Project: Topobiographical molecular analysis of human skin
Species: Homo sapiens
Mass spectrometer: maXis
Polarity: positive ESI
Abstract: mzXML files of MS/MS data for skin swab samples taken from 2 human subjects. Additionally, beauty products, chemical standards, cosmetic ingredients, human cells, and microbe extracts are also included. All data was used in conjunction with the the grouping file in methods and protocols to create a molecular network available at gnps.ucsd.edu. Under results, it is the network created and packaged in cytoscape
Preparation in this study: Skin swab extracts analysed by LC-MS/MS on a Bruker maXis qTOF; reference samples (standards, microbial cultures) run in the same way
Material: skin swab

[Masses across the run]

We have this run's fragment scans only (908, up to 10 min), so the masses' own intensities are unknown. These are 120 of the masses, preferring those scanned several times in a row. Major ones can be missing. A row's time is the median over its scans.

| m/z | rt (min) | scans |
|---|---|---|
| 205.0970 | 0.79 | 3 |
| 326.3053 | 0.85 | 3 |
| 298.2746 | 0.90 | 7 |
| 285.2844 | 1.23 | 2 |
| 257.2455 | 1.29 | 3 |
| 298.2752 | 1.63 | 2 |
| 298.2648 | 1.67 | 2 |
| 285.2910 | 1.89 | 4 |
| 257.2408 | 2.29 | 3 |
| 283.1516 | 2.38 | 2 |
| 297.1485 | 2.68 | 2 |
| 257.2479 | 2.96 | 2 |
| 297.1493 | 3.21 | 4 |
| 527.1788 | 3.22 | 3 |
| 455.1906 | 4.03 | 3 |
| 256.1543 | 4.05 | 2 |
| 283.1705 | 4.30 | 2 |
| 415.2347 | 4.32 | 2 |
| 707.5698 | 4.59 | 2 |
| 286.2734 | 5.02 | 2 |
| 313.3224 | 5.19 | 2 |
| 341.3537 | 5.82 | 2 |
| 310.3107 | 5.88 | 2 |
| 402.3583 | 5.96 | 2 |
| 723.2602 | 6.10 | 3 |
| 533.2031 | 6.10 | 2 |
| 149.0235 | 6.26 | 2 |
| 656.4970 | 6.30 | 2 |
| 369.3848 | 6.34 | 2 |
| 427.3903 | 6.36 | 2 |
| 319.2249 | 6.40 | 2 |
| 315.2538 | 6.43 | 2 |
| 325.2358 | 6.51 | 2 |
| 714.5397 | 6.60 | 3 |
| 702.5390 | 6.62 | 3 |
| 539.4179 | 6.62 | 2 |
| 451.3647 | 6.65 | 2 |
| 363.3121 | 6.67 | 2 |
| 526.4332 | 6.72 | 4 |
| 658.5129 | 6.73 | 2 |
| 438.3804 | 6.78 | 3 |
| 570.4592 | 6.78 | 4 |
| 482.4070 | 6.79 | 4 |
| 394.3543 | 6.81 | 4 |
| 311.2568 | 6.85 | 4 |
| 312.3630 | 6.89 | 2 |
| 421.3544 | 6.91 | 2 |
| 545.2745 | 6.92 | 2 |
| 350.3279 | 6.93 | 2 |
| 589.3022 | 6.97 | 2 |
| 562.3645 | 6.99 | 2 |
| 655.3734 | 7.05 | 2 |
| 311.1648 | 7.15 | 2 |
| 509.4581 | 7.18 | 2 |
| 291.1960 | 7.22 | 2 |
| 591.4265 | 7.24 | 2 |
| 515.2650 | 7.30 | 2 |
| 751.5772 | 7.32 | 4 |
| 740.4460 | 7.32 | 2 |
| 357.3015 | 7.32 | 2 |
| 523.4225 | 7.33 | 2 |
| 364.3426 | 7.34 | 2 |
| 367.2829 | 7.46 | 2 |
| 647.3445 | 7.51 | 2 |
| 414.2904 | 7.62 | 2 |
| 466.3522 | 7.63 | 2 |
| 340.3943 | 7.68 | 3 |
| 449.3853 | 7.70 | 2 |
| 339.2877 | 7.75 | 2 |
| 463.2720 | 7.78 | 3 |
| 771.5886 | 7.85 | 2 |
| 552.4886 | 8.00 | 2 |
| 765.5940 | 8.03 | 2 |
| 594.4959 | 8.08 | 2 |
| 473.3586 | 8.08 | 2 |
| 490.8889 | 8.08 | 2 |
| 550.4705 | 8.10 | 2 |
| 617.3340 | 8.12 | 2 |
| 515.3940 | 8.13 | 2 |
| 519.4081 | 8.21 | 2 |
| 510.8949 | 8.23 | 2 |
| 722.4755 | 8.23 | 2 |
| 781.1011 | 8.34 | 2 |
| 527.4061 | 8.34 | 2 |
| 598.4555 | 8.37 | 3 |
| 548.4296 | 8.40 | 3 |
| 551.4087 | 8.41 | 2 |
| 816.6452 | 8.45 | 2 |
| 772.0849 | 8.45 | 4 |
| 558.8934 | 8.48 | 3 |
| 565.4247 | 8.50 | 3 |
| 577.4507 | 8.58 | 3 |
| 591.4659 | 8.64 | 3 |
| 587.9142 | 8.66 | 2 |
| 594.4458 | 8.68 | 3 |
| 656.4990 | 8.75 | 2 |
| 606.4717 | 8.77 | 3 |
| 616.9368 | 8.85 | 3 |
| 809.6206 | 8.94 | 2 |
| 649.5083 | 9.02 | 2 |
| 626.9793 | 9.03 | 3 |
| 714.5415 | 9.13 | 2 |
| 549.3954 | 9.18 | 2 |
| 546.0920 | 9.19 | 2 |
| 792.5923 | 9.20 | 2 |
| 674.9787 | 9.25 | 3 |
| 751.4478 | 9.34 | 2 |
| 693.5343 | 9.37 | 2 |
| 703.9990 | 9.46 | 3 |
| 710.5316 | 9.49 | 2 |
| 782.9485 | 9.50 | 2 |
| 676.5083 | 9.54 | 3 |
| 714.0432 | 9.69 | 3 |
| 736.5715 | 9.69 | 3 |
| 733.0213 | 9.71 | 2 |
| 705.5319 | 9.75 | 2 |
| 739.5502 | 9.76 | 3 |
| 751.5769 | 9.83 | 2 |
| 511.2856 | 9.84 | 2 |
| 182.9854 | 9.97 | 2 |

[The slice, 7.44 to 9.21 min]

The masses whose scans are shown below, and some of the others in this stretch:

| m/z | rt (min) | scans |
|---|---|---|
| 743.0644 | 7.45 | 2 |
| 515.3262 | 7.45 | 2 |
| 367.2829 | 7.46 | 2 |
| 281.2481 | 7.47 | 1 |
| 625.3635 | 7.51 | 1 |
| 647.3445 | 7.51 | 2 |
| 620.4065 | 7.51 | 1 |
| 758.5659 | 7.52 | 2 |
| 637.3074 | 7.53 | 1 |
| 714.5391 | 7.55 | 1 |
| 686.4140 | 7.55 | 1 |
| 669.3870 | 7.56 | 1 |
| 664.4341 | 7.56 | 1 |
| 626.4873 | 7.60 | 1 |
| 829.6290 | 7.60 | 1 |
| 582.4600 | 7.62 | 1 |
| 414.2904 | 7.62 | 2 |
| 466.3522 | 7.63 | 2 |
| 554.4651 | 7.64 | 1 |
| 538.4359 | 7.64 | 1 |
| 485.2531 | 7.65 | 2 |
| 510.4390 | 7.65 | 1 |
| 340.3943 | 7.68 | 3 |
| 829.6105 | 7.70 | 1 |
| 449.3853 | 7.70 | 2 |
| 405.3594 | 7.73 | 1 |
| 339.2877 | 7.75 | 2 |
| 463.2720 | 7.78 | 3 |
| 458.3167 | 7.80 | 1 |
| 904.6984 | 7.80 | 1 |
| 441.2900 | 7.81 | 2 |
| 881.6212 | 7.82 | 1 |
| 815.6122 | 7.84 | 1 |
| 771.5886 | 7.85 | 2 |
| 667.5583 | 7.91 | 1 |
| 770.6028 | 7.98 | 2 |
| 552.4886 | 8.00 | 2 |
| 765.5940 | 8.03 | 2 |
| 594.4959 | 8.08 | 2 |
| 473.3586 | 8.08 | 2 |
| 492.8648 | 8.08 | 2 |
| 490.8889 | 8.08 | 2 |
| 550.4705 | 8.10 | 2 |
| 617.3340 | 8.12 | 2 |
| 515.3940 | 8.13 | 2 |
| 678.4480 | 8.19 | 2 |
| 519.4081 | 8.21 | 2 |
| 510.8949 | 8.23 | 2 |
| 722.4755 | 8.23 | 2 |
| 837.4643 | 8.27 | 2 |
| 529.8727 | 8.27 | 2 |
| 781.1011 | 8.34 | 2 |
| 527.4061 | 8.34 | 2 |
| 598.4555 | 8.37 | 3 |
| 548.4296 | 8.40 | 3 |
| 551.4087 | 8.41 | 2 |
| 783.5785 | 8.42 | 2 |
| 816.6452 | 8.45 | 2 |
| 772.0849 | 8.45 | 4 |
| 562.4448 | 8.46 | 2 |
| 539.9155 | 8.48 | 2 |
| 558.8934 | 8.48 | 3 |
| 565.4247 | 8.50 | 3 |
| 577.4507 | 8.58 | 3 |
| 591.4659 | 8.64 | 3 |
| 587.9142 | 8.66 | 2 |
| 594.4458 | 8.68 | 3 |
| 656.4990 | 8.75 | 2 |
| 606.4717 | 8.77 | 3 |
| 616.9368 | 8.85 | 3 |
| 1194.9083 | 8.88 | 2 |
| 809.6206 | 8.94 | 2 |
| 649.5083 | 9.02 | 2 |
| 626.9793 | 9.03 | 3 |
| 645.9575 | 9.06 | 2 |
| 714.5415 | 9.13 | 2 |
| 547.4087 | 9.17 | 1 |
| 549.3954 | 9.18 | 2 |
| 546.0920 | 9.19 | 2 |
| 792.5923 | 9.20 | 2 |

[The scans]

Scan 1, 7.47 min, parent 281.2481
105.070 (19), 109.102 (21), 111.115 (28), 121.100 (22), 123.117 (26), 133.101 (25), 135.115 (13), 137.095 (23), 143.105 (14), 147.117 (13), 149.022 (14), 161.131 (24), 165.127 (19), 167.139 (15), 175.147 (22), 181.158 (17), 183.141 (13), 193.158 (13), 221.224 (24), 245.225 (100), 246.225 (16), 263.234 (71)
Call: The ion is C18H33O2+.
Assigned peaks: m/z 263.234 C18H31O+ | m/z 245.225 C18H29+ | m/z 221.224 C16H29+ | m/z 193.158 C13H21O+ | m/z 181.158 C12H21O+ | m/z 165.127 C11H17O+ | m/z 147.117 C11H15+ | m/z 143.105 C8H15O2+ | m/z 137.095 C9H13O+ | m/z 135.115 C10H15+ | m/z 133.101 C10H13+ | m/z 123.117 C9H15+ | m/z 121.100 C9H13+ | m/z 111.115 C8H15+ | m/z 109.102 C8H13+ | m/z 105.070 C8H9+

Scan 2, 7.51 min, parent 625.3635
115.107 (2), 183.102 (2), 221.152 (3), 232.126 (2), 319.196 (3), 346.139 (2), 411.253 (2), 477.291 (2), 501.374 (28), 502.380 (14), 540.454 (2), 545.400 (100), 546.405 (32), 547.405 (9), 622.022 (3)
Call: [M+Na]+ of C28H58O11S; a weak lead is CCCCCCCCCCCCCCOCCOCCOCCOCCOCCOCCOCCOS(=O)(=O)O or something close to it. Likely class: Organic sulfuric acids and derivatives.
Assigned peaks: m/z 545.400 C28H58NaO8+ | m/z 501.374 C26H54NaO7+

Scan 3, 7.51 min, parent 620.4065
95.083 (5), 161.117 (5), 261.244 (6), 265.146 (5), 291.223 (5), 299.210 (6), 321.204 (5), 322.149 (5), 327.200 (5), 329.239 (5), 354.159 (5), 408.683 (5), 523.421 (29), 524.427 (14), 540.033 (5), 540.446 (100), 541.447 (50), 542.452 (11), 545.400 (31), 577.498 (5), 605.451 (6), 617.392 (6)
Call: Comes out with scan 2, and the two masses fit one molecule, C28H58O11S, as [M+Na]+ there and [M+NH4]+ here. The ion is then C28H62NO11S+.

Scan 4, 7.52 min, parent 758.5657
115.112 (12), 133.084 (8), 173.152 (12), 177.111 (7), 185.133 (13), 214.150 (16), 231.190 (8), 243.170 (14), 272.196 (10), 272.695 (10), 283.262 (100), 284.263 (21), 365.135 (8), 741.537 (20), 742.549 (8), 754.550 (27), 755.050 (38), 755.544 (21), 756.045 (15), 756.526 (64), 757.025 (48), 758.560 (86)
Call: The ion is C38H80NO13+. This scan alone may not settle the call.

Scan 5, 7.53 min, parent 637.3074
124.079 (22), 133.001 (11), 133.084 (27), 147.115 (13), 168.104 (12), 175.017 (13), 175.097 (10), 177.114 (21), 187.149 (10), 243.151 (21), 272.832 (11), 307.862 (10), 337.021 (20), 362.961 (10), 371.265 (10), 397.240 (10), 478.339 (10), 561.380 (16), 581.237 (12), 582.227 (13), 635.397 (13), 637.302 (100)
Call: [M+Na]+ of C23H46N6O13; a weak lead is Neomycin, NCC1OC(OC2C(CO)OC(OC3C(O)C(N)CC(N)C3OC3OC(CN)C(O)C(O)C3N)C2O)C(N)C(O)C1O or something close to it. This scan alone may not settle the call.
Assigned peaks: m/z 637.302 precursor | m/z 581.237 C19H38N6NaO13+ | m/z 243.151 C7H20N6NaO2+ | m/z 187.149 C14H19+

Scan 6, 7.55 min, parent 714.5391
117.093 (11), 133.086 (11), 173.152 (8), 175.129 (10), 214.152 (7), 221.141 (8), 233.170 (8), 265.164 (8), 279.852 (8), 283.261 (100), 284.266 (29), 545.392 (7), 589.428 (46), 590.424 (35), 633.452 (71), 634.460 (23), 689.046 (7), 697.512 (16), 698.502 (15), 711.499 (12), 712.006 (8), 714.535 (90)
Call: [M+NH4]+ of C36H72O12; a weak lead is CCCCCCCCCCCCCCCC(=O)OCCOCCOCCOCCOCCOCCOCCOCCOCCOCCO or something close to it. Likely class: Fatty Acyls. This scan alone may not settle the call.
Assigned peaks: m/z 714.535 precursor | m/z 698.502 C35H72NO12+ | m/z 697.512 C36H73O12+ | m/z 633.452 C34H65O10+ | m/z 283.261 C18H35O2+ | m/z 265.164 C12H25O6+ | m/z 173.152 C10H21O2+ | m/z 133.086 C6H13O3+

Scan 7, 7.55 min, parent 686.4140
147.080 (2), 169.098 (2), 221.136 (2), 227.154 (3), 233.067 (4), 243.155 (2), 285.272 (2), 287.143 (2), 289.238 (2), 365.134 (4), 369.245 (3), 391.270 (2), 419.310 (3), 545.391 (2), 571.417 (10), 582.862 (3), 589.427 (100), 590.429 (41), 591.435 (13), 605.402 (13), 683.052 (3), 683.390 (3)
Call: Ion formula probably C30H65NNaO12S+. Another ion of the same compound would help confirm this.
Assigned peaks: m/z 589.427 C30H62NaO9+

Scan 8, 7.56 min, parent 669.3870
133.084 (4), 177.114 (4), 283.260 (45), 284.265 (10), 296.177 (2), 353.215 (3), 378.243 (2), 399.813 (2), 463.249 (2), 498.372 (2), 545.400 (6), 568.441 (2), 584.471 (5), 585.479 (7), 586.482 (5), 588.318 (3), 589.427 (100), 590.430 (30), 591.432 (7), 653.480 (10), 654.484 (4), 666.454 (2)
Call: [M+Na]+ of C30H62O12S; a weak lead is CCCCCCCCCCCCCCOCCOCCOCCOCCOCCOCCOCCOCCOS(=O)(=O)O or something close to it. This scan alone may not settle the call.
Assigned peaks: m/z 589.427 C30H62NaO9+ | m/z 545.400 C28H58NaO8+ | m/z 283.260 C18H35O2+ | m/z 133.084 C6H13O3+

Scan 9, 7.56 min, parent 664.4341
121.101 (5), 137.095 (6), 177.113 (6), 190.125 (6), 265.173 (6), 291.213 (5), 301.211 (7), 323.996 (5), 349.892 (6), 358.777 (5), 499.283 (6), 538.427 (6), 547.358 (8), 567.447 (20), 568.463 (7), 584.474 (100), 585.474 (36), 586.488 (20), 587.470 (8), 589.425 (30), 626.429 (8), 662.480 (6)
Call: Comes out with scan 8, and the two masses fit one molecule, C30H62O12S, as [M+Na]+ there and [M+NH4]+ here. So this ion is probably C30H66NO12S+.

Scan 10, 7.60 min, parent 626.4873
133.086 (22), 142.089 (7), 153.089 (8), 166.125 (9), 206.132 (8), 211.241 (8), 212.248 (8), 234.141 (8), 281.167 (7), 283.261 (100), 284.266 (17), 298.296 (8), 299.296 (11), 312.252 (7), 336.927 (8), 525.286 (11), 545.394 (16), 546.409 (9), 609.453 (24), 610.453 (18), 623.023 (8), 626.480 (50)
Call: [M+NH4]+ of C32H64O10; a weak lead is CCCCCCCCCCCCCCCC(=O)OCCOCCOCCOCCOCCOCCOCCOCCO or something close to it. This scan alone may not settle the call.
Assigned peaks: m/z 626.480 precursor | m/z 610.453 C31H64NO10+ | m/z 609.453 C32H65O10+ | m/z 312.252 C18H34NO3+ | m/z 299.296 C19H39O2+ | m/z 283.261 C18H35O2+ | m/z 211.241 C15H31+ | m/z 153.089 C9H13O2+ | m/z 133.086 C6H13O3+

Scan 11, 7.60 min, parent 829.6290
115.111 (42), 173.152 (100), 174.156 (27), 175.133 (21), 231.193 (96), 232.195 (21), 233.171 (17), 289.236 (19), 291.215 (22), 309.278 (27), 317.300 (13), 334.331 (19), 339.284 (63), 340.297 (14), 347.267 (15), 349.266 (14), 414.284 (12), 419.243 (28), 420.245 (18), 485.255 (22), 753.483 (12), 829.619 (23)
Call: Likely formula C43H88O14 ([M+H]+, ion C43H89O14+). Likely class: Organooxygen compounds. This scan alone may not settle the call.
Ranked candidates for C43H88O14 [M+H]+: CCCCOC(C)COC(C)COC(C)COC(C)COC(C)COC(C)COC(C)COC(C)COC(C)COC(C)COC(C)COC(C)COC(C)CO (0.13) | CCCCOCC(C)OCC(C)OCC(C)OCC(C)OCC(C)OCC(C)OCC(C)OCC(C)OCC(C)OCC(C)OCC(C)OCC(C)OCC(C)O (in silico) (0.06) | CCCCOCCCOCCCOCCCOCCCOCCCOCCCOCCCOCCCOCCCOCCCOCCCOCCCOCCCO (0.04) | not listed (0.77)
Assigned peaks: m/z 829.619 precursor | m/z 419.243 C24H35O6+ | m/z 347.267 C26H35+ | m/z 339.284 C21H39O3+ | m/z 317.300 C19H41O3+ | m/z 309.278 C20H37O2+ | m/z 291.215 C15H31O5+ | m/z 289.236 C16H33O4+ | m/z 233.171 C12H25O4+ | m/z 231.193 C13H27O3+ | m/z 175.133 C9H19O3+ | m/z 173.152 C10H21O2+ | m/z 115.111 C7H15O+

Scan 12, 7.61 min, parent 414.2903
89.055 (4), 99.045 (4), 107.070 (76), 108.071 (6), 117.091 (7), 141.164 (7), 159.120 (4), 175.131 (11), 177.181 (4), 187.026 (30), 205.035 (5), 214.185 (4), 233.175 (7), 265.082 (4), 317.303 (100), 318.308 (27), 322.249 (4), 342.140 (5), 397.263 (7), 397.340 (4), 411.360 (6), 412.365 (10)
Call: Likely formula C19H40O6S ([M+NH4]+, ion C19H44NO6S+).
Ranked candidates for C19H40O6S [M+NH4]+: 2-(2-pentadecoxyethoxy)ethyl hydrogen sulfate, CCCCCCCCCCCCCCCOCCOCCOS(=O)(=O)O (0.48) | not listed (0.52)
Assigned peaks: m/z 397.263 C19H41O6S+ | m/z 317.303 C19H41O3+ | m/z 233.175 C12H25O4+ | m/z 187.026 C4H11O6S+ | m/z 175.131 C9H19O3+ | m/z 159.120 C9H19S+ | m/z 141.164 C10H21+ | m/z 117.091 C6H13O2+ | m/z 107.070 C4H11O3+ | m/z 99.045 C5H7O2+

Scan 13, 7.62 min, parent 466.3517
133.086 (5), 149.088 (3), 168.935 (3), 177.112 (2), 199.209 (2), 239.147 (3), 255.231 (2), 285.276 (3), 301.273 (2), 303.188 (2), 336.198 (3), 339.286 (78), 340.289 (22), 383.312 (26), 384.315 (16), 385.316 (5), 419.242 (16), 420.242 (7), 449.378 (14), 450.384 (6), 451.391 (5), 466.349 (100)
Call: Likely formula C25H49NO5 ([M+Na]+, ion C25H49NNaO5+). Another ion of the same compound would help confirm this.
Assigned peaks: m/z 466.349 precursor | m/z 285.276 C18H37O2+

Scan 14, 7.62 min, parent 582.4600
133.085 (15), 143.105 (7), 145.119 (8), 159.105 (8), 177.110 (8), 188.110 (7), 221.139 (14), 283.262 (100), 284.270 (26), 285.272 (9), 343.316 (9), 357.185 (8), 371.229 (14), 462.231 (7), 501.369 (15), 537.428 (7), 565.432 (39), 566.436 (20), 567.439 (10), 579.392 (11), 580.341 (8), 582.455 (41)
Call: [M+NH4]+ of C30H60O9; a weak lead is CCCCCCCCCCCCCCCC(=O)OCCOCCOCCOCCOCCOCCOCCO or something close to it. Likely class: Fatty Acyls. This scan alone may not settle the call.
Assigned peaks: m/z 582.455 precursor | m/z 565.432 C30H61O9+ | m/z 537.428 C29H61O8+ | m/z 371.229 C16H35O9+ | m/z 343.316 C21H43O3+ | m/z 283.262 C18H35O2+ | m/z 221.139 C10H21O5+ | m/z 177.110 C8H17O4+ | m/z 143.105 C8H15O2+ | m/z 133.085 C6H13O3+

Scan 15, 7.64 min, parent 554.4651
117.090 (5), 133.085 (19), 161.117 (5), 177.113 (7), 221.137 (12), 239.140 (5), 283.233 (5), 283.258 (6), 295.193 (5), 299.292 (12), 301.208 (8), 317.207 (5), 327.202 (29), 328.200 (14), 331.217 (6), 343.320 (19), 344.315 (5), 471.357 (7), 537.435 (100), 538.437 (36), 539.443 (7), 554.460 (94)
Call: [M+NH4]+ of C29H60O8; a weak lead is CCCCCCCCCCCCCCCOCCOCCOCCOCCOCCOCCOCCO or something close to it. Likely class: Organooxygen compounds.
Assigned peaks: m/z 554.460 precursor | m/z 537.435 C29H61O8+ | m/z 327.202 C14H31O8+ | m/z 299.292 C19H39O2+ | m/z 161.117 C8H17O3+ | m/z 117.090 C6H13O2+

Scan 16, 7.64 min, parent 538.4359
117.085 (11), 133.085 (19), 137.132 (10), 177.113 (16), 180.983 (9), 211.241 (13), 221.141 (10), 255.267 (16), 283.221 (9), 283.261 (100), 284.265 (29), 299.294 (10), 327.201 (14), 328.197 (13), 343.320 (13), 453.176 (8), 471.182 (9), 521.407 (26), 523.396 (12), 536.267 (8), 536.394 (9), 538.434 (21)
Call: [M+NH4]+ of C28H56O8; a weak lead is CCCCCCCCCCCCCCCC(=O)OCCOCCOCCOCCOCCOCCO or something close to it. This scan alone may not settle the call.
Assigned peaks: m/z 538.434 precursor | m/z 521.407 C28H57O8+ | m/z 343.320 C21H43O3+ | m/z 328.197 C13H30NO8+ | m/z 327.201 C14H31O8+ | m/z 299.294 C19H39O2+ | m/z 283.261 C18H35O2+ | m/z 255.267 C17H35O+ | m/z 211.241 C15H31+ | m/z 137.132 C10H17+

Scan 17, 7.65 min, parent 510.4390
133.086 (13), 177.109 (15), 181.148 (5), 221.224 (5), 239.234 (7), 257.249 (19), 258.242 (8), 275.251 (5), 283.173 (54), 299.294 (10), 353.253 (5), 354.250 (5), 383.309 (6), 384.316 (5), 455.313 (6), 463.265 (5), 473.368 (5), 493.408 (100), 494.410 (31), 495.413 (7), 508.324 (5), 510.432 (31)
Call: [M+NH4]+ of C27H56O7; a weak lead is CCCCCCCCCCCCCCCOCCOCCOCCOCCOCCOCCO or something close to it. Likely class: Organooxygen compounds.
Assigned peaks: m/z 510.432 precursor | m/z 493.408 C27H57O7+ | m/z 354.250 C16H36NO7+ | m/z 353.253 C17H37O7+ | m/z 283.173 C12H27O7+ | m/z 258.242 C15H32NO2+ | m/z 257.249 C16H33O2+ | m/z 239.234 C16H31O+ | m/z 221.224 C16H29+

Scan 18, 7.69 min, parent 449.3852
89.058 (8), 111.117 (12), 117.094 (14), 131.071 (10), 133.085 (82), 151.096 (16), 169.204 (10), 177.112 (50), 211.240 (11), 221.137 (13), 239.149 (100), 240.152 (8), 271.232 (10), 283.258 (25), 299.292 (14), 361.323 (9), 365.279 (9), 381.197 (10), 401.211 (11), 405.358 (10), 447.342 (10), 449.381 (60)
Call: [M+H]+ of C25H52O6; a weak lead is CCCCCCCCCCCCCCCOCCOCCOCCOCCOCCO or something close to it. Likely class: Organooxygen compounds.
Assigned peaks: m/z 449.381 precursor | m/z 405.358 C23H49O5+ | m/z 299.292 C19H39O2+ | m/z 239.149 C10H23O6+ | m/z 211.240 C15H31+ | m/z 151.096 C6H15O4+ | m/z 131.071 C6H11O3+ | m/z 111.117 C8H15+

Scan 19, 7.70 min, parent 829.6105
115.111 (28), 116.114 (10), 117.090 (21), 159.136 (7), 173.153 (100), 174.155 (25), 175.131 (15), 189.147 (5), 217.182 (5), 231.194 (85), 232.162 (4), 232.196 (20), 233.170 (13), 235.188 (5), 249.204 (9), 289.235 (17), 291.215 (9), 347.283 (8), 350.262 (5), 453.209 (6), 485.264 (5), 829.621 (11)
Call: Ion formula probably C42H86NO14+. The selected precursor is its M+1 isotope peak.

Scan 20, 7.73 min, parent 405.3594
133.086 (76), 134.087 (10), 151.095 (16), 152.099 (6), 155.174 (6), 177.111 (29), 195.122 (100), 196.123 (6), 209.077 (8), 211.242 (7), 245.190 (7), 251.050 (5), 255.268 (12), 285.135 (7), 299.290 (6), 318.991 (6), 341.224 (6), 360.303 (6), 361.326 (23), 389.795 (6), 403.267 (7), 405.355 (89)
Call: [M+H]+ of C23H48O5; a weak lead is 2-[2-[2-(2-pentadecoxyethoxy)ethoxy]ethoxy]ethanol, CCCCCCCCCCCCCCCOCCOCCOCCOCCO or something close to it. Likely class: Organooxygen compounds.
Assigned peaks: m/z 405.355 precursor | m/z 361.326 C21H45O4+ | m/z 299.290 C19H39O2+ | m/z 255.268 C17H35O+ | m/z 211.242 C15H31+ | m/z 195.122 C8H19O5+ | m/z 151.095 C6H15O4+

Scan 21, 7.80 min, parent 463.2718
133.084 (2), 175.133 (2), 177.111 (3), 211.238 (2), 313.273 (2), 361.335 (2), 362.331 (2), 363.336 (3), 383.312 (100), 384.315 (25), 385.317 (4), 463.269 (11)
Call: [M+Na]+ of C21H44O7S; a weak lead is 2-[2-(2-pentadecoxyethoxy)ethoxy]ethyl hydrogen sulfate, CCCCCCCCCCCCCCCOCCOCCOCCOS(=O)(=O)O or something close to it. Likely class: Organic sulfuric acids and derivatives.
Assigned peaks: m/z 463.269 precursor | m/z 383.312 C21H44NaO4+

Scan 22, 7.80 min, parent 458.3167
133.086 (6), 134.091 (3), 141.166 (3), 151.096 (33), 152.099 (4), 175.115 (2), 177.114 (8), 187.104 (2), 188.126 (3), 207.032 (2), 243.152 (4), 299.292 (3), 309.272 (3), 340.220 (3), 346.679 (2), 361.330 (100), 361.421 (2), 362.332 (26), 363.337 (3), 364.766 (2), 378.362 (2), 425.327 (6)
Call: Elutes with scan 21, and the two masses fit one molecule, C21H44O7S, as [M+Na]+ there and [M+NH4]+ here. [M+NH4]+ of C21H44O7S; a weak lead is 2-[2-(2-pentadecoxyethoxy)ethoxy]ethyl hydrogen sulfate, CCCCCCCCCCCCCCCOCCOCCOCCOS(=O)(=O)O or something close to it. This scan alone may not settle the call.
Assigned peaks: m/z 361.330 C21H45O4+ | m/z 151.096 C6H15O4+ | m/z 133.086 C6H13O3+

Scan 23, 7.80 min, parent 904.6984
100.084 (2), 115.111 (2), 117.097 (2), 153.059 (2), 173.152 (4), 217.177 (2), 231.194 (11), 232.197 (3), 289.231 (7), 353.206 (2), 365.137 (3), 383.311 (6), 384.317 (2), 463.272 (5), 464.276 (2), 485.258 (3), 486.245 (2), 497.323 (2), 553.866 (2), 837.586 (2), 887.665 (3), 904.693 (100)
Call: Ion formula probably C46H98NO15+. Another ion of the same compound would help confirm this.
Assigned peaks: m/z 904.693 precursor | m/z 887.665 C46H95O15+ | m/z 485.258 C21H41O12+ | m/z 383.311 C23H43O4+ | m/z 353.206 C23H29O3+ | m/z 231.194 C13H27O3+ | m/z 217.177 C12H25O3+ | m/z 173.152 C10H21O2+ | m/z 115.111 C7H15O+

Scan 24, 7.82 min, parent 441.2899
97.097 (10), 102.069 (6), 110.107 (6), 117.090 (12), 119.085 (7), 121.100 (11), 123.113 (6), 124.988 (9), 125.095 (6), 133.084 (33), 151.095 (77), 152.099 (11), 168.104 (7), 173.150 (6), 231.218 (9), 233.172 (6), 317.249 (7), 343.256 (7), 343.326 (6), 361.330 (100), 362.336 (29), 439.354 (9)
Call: Comes out with scan 21, and the two masses fit one molecule, C21H44O7S, as [M+Na]+ there and [M+H]+ here. [M+H]+ of C21H44O7S; a weak lead is 2-[2-(2-pentadecoxyethoxy)ethoxy]ethyl hydrogen sulfate, CCCCCCCCCCCCCCCOCCOCCOCCOS(=O)(=O)O or something close to it. Likely class: Organic sulfuric acids and derivatives. This scan alone may not settle the call.
Assigned peaks: m/z 361.330 C21H45O4+ | m/z 317.249 C18H37O2S+ | m/z 233.172 C12H25O4+ | m/z 151.095 C6H15O4+ | m/z 133.084 C6H13O3+ | m/z 125.095 C8H13O+ | m/z 124.988 C2H5O4S+ | m/z 121.100 C9H13+ | m/z 119.085 C9H11+ | m/z 117.090 C6H13O2+

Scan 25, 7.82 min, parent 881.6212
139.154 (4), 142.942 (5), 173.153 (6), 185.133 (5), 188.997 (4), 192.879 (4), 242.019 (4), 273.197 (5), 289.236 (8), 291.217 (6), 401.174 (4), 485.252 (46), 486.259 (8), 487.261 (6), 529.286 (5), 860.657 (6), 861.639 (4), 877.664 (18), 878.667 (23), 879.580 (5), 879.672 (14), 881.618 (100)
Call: Likely formula C44H90O15 ([M+Na]+, ion C44H90NaO15+). Another ion of the same compound would help confirm this.
Assigned peaks: m/z 881.618 precursor | m/z 529.286 C23H45O13+ | m/z 485.252 C21H41O12+ | m/z 291.217 C15H31O5+ | m/z 289.236 C16H33O4+ | m/z 185.133 C14H17+ | m/z 173.153 C10H21O2+

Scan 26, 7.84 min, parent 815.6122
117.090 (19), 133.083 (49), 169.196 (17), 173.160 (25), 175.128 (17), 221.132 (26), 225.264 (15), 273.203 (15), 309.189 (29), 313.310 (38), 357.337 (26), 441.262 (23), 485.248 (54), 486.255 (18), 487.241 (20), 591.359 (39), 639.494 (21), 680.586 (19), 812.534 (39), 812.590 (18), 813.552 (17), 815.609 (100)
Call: Ion formula probably C42H87O14+. Another ion of the same compound would help confirm this.
Assigned peaks: m/z 815.609 precursor | m/z 639.494 C34H71O10+ | m/z 591.359 C26H55O14+ | m/z 357.337 C22H45O3+ | m/z 313.310 C20H41O2+ | m/z 309.189 C14H29O7+ | m/z 273.203 C15H29O4+ | m/z 221.132 C17H17+ | m/z 169.196 C12H25+ | m/z 133.083 C6H13O3+ | m/z 117.090 C6H13O2+

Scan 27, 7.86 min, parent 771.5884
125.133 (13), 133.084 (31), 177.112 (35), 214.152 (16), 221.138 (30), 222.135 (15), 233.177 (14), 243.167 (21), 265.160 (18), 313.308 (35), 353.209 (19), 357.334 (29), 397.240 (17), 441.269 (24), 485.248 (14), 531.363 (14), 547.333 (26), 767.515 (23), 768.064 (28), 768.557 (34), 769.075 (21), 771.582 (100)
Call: Ion formula probably C40H83O13+. Another ion of the same compound would help confirm this.
Assigned peaks: m/z 547.333 C24H51O13+ | m/z 441.269 C20H41O10+ | m/z 397.240 C18H37O9+ | m/z 357.334 C22H45O3+ | m/z 353.209 C23H29O3+ | m/z 313.308 C20H41O2+ | m/z 221.138 C10H21O5+ | m/z 177.112 C8H17O4+ | m/z 133.084 C6H13O3+ | m/z 125.133 C9H17+

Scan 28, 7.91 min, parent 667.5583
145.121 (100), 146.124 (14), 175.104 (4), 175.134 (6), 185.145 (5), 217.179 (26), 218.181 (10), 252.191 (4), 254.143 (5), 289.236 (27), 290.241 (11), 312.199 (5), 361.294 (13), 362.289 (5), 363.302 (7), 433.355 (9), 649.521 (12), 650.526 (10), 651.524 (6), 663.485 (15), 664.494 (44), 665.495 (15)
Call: Ion formula probably C36H76NO9+. The selected precursor is its M+1 isotope peak.

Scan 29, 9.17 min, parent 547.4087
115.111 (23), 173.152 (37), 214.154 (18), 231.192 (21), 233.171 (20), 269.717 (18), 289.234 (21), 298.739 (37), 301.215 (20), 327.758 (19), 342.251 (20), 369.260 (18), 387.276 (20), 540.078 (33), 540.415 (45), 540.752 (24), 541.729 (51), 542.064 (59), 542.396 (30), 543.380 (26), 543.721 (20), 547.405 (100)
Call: Ion formula probably C32H55N2O5+. Another ion of the same compound would help confirm this.

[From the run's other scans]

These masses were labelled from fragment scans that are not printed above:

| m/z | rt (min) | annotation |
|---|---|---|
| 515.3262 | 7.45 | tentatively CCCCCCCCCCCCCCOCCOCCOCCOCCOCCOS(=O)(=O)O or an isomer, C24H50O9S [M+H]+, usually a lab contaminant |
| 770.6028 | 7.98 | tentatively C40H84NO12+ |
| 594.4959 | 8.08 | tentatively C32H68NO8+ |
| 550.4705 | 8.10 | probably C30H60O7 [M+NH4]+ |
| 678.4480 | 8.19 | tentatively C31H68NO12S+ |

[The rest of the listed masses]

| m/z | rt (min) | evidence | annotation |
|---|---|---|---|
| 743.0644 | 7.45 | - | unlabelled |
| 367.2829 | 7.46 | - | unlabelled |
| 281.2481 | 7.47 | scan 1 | C18H33O2+ |
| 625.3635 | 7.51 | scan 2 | tentatively CCCCCCCCCCCCCCOCCOCCOCCOCCOCCOCCOCCOS(=O)(=O)O or an isomer, C28H58O11S [M+Na]+, usually a lab contaminant |
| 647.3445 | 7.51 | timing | probably [M+2Na-H]+ of the molecule that gives 625.3635 (C28H58O11S), usually a lab contaminant |
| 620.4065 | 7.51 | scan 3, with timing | probably [M+NH4]+ of the molecule that gives 625.3635 (C28H58O11S), usually a lab contaminant |
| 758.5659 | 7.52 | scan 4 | probably C38H80NO13+ |
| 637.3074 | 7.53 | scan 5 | tentatively Neomycin or an isomer, C23H46N6O13 [M+Na]+ |
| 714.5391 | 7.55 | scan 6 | tentatively CCCCCCCCCCCCCCCC(=O)OCCOCCOCCOCCOCCOCCOCCOCCOCCOCCO or an isomer, C36H72O12 [M+NH4]+, usually a lab contaminant |
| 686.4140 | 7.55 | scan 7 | tentatively C30H65NNaO12S+ |
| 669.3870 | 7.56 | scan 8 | tentatively CCCCCCCCCCCCCCOCCOCCOCCOCCOCCOCCOCCOCCOS(=O)(=O)O or an isomer, C30H62O12S [M+Na]+, usually a lab contaminant |
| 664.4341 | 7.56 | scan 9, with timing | probably [M+NH4]+ of the molecule that gives 669.3870 (C30H62O12S), usually a lab contaminant |
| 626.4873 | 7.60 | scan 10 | tentatively CCCCCCCCCCCCCCCC(=O)OCCOCCOCCOCCOCCOCCOCCOCCO or an isomer, C32H64O10 [M+NH4]+, usually a lab contaminant |
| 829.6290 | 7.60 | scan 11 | probably C43H88O14 [M+H]+ |
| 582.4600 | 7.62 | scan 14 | tentatively CCCCCCCCCCCCCCCC(=O)OCCOCCOCCOCCOCCOCCOCCO or an isomer, C30H60O9 [M+NH4]+, usually a lab contaminant |
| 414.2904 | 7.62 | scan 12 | probably C19H40O6S [M+NH4]+, in a PEG-type series, so probably a contaminant |
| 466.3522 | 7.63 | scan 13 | probably C25H49NO5 [M+Na]+ |
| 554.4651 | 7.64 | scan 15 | tentatively CCCCCCCCCCCCCCCOCCOCCOCCOCCOCCOCCOCCO or an isomer, C29H60O8 [M+NH4]+, usually a lab contaminant |
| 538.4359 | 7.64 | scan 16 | tentatively CCCCCCCCCCCCCCCC(=O)OCCOCCOCCOCCOCCOCCO or an isomer, C28H56O8 [M+NH4]+, usually a lab contaminant |
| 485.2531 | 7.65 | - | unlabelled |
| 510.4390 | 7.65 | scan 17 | tentatively CCCCCCCCCCCCCCCOCCOCCOCCOCCOCCOCCO or an isomer, C27H56O7 [M+NH4]+, usually a lab contaminant |
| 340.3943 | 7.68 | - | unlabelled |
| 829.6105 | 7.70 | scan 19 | perhaps an isotope peak of C42H86NO14+ |
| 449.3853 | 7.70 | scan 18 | tentatively CCCCCCCCCCCCCCCOCCOCCOCCOCCOCCO or an isomer, C25H52O6 [M+H]+, usually a lab contaminant |
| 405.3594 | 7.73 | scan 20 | tentatively 2-[2-[2-(2-pentadecoxyethoxy)ethoxy]ethoxy]ethanol or an isomer, C23H48O5 [M+H]+, usually a lab contaminant |
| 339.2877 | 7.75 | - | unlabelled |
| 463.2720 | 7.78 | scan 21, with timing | probably [M+Na]+ of the molecule that gives 441.2900 (C21H44O7S), usually a lab contaminant |
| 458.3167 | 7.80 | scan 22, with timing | probably [M+NH4]+ of the molecule that gives 441.2900 (C21H44O7S), usually a lab contaminant |
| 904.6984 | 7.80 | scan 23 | tentatively C46H98NO15+ |
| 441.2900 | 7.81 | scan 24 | tentatively 2-[2-(2-pentadecoxyethoxy)ethoxy]ethyl hydrogen sulfate or an isomer, C21H44O7S [M+H]+, usually a lab contaminant |
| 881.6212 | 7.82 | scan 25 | probably C44H90O15 [M+Na]+ |
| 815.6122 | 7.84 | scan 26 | tentatively C42H87O14+ |
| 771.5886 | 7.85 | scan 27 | tentatively C40H83O13+ |
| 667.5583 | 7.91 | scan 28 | perhaps an isotope peak of C36H76NO9+ |
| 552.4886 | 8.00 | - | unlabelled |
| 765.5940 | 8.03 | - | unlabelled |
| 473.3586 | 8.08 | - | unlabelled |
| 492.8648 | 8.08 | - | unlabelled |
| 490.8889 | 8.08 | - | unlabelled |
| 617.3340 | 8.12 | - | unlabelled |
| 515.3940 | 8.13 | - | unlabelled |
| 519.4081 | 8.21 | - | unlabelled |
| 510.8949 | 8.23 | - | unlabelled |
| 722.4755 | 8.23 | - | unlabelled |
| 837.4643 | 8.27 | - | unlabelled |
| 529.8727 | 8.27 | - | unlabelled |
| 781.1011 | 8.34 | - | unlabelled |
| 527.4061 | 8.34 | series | likely a PEG-type polymer or detergent, one of a series 44.026 Da apart in neutral mass |
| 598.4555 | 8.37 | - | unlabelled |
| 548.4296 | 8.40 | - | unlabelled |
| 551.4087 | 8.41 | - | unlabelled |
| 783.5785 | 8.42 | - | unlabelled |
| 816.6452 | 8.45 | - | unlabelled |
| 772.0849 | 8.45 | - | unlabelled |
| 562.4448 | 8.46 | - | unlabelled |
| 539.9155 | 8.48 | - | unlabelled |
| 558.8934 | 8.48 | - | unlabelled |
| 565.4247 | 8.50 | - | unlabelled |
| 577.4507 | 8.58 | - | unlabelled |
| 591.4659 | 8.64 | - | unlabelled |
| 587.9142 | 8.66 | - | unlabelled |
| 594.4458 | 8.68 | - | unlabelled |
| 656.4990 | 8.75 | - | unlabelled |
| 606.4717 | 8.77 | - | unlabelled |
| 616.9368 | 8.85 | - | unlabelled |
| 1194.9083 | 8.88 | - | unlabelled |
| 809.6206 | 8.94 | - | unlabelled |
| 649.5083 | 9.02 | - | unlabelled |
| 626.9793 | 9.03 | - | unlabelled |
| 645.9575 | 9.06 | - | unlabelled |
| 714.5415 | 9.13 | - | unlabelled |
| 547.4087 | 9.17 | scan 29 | tentatively C32H55N2O5+ |
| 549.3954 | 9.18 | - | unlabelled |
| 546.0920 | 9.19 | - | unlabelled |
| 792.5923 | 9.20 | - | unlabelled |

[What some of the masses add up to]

- At 7.51 min, 3 masses probably come from one molecule, tentatively CCCCCCCCCCCCCCOCCOCCOCCOCCOCCOCCOCCOS(=O)(=O)O or an isomer (C28H58O11S), usually a lab contaminant: 625.3635 [M+Na]+, 620.4065 [M+NH4]+ and 647.3445 [M+2Na-H]+.
- At 7.56 min, 2 masses probably come from one molecule, tentatively CCCCCCCCCCCCCCOCCOCCOCCOCCOCCOCCOCCOCCOS(=O)(=O)O or an isomer (C30H62O12S), usually a lab contaminant: 669.3870 [M+Na]+ and 664.4341 [M+NH4]+.
- At 7.81 min, 3 masses probably come from one molecule, tentatively 2-[2-(2-pentadecoxyethoxy)ethoxy]ethyl hydrogen sulfate or an isomer (C21H44O7S), usually a lab contaminant: 441.2900 [M+H]+, 463.2720 [M+Na]+ and 458.3167 [M+NH4]+.